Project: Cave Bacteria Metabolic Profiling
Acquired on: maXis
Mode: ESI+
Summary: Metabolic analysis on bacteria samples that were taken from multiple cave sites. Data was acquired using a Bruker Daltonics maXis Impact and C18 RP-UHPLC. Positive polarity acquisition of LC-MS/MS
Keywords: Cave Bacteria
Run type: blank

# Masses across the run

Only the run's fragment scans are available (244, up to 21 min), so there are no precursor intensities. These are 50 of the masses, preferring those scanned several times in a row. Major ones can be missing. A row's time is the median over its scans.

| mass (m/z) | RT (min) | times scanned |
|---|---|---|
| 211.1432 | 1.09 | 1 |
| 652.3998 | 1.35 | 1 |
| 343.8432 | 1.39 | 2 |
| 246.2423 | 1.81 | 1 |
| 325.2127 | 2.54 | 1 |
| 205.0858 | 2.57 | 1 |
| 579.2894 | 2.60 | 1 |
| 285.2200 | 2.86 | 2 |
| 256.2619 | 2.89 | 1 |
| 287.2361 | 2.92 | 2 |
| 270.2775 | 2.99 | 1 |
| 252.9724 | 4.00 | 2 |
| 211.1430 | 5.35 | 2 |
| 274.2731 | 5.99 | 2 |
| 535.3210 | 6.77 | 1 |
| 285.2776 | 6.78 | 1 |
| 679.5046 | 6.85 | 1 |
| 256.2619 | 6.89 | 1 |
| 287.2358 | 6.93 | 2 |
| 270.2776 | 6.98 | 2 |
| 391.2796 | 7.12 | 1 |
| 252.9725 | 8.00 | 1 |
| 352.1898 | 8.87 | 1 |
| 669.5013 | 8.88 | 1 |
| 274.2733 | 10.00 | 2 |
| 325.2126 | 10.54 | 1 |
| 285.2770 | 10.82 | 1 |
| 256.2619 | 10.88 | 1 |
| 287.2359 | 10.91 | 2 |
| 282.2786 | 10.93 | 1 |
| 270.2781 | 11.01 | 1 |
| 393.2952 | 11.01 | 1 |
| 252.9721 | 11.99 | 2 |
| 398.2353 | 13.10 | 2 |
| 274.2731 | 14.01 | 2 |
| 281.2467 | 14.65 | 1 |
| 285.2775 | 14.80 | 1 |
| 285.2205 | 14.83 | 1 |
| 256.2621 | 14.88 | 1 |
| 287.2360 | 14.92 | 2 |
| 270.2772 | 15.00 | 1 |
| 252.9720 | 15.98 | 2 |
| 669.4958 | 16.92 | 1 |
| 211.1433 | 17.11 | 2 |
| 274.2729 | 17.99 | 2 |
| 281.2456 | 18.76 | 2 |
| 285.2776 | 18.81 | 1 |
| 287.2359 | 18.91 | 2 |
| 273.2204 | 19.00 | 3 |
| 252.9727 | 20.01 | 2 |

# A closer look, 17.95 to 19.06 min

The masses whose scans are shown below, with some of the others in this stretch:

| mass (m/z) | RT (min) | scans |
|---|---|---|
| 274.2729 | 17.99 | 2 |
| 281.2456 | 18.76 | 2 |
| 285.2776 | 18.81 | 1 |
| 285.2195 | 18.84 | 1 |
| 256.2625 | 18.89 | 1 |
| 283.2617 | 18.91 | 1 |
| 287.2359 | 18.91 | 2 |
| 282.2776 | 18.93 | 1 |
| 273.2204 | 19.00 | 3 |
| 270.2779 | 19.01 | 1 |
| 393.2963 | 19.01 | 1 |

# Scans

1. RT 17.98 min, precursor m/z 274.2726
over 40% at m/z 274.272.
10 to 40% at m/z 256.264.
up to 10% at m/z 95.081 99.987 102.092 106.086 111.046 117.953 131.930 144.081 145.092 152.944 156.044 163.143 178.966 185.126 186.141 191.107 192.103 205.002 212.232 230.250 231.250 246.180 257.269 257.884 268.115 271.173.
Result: Tentative composition C16H36NO2+.

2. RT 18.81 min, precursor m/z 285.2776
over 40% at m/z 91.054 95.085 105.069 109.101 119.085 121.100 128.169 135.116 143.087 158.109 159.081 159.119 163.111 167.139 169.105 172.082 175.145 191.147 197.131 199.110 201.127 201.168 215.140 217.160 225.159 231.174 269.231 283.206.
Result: Tentative composition C18H37O2+. A better scan would help confirm this.

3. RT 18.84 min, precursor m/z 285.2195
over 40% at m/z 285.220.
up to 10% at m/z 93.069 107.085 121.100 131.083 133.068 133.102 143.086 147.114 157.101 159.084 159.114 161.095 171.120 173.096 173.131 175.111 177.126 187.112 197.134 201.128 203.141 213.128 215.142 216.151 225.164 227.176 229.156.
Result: Tentative composition C20H29O+. Estimated probability 0.56.
Peak formulas, by exact mass: 285.220 = precursor | 225.164 = C17H21+ loss of C3H8O | 215.142 = C15H19O+ loss of C5H10 | 213.128 = C15H17O+ loss of C5H12 | 203.141 = C14H19O+ loss of C6H10 | 201.128 = C14H17O+ loss of C6H12 | 197.134 = C15H17+ loss of C5H12O | 187.112 = C13H15O+ loss of C7H14 | 177.126 = C12H17O+ | 175.111 = C12H15O+ | 173.131 = C13H17+ | 173.096 = C12H13O+ | 161.095 = C11H13O+ | 157.101 = C12H13+ | 143.086 = C11H11+ | 133.102 = C10H13+ | 121.100 = C9H13+ | 107.085 = C8H11+ | 93.069 = C7H9+

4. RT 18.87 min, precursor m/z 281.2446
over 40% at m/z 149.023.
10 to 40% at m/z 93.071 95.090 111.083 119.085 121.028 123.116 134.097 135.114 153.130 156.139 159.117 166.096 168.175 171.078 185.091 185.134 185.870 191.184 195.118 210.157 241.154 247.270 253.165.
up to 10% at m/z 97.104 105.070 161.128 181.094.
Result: Not annotated.

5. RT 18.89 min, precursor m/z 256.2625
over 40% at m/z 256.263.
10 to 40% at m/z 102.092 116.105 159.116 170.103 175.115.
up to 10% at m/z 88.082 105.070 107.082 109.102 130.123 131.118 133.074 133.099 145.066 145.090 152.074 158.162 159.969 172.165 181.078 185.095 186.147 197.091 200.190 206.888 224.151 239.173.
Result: Tentative composition C16H34NO+. A better scan would help confirm this.

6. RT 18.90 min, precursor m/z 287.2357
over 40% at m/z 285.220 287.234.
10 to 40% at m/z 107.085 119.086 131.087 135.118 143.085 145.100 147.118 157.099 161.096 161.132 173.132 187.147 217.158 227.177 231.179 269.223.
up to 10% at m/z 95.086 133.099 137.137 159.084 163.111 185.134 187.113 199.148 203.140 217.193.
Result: Composition C20H31O+; not identified further. Estimated probability 1.00.
Peak formulas, by exact mass: 287.234 = precursor | 269.223 = C20H29+ loss of H2O | 227.177 = C17H23+ loss of C3H8O | 217.193 = C16H25+ loss of C4H6O | 217.158 = C15H21O+ loss of C5H10 | 199.148 = C15H19+ loss of C5H12O | 187.147 = C14H19+ | 187.113 = C13H15O+ | 185.134 = C14H17+ | 173.132 = C13H17+ | 163.111 = C11H15O+ | 161.132 = C12H17+ | 161.096 = C11H13O+ | 147.118 = C11H15+ | 145.100 = C11H13+ | 143.085 = C11H11+ | 135.118 = C10H15+ | 131.087 = C10H11+ | 119.086 = C9H11+ | 107.085 = C8H11+ | 95.086 = C7H11+

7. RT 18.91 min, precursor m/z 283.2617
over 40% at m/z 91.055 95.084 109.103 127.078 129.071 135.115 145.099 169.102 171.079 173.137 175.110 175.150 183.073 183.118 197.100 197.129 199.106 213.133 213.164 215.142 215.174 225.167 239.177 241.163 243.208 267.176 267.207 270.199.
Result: Tentative composition C18H35O2+. A better scan would help confirm this. Much of the strong signal is not assigned to this ion.

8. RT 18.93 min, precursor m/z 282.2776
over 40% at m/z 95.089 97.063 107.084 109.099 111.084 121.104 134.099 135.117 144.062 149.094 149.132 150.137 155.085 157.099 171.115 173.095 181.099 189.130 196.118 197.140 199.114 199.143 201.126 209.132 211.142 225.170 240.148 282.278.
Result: Tentative composition C18H36NO+. A better scan would help confirm this. Much of the strong signal is not assigned to this ion.

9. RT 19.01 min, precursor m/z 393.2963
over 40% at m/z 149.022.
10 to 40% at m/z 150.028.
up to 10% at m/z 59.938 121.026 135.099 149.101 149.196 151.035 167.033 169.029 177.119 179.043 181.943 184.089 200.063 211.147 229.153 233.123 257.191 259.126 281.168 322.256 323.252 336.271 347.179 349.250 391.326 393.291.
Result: Tentative composition C22H42NaO4+. A better scan would help confirm this.

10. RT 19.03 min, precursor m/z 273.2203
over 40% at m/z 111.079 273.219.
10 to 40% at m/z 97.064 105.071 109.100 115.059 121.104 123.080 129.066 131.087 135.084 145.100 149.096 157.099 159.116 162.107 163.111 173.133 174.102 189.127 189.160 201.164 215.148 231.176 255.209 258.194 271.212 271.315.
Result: Composition C19H29O+; not identified further.

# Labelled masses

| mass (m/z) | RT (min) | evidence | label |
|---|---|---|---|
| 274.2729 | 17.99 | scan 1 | tentatively C16H36NO2+ |
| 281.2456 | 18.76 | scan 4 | not assigned |
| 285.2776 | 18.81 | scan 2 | tentatively C18H37O2+ |
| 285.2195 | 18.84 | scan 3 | tentatively C20H29O+ |
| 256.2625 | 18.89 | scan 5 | tentatively C16H34NO+ |
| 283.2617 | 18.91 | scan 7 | tentatively C18H35O2+ (the spectrum may be mixed) |
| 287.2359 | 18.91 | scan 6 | C20H31O+ |
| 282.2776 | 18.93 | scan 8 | tentatively C18H36NO+ (the spectrum may be mixed) |
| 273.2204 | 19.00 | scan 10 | probably C19H29O+ |
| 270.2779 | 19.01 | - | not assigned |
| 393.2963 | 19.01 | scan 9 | tentatively C22H42NaO4+ |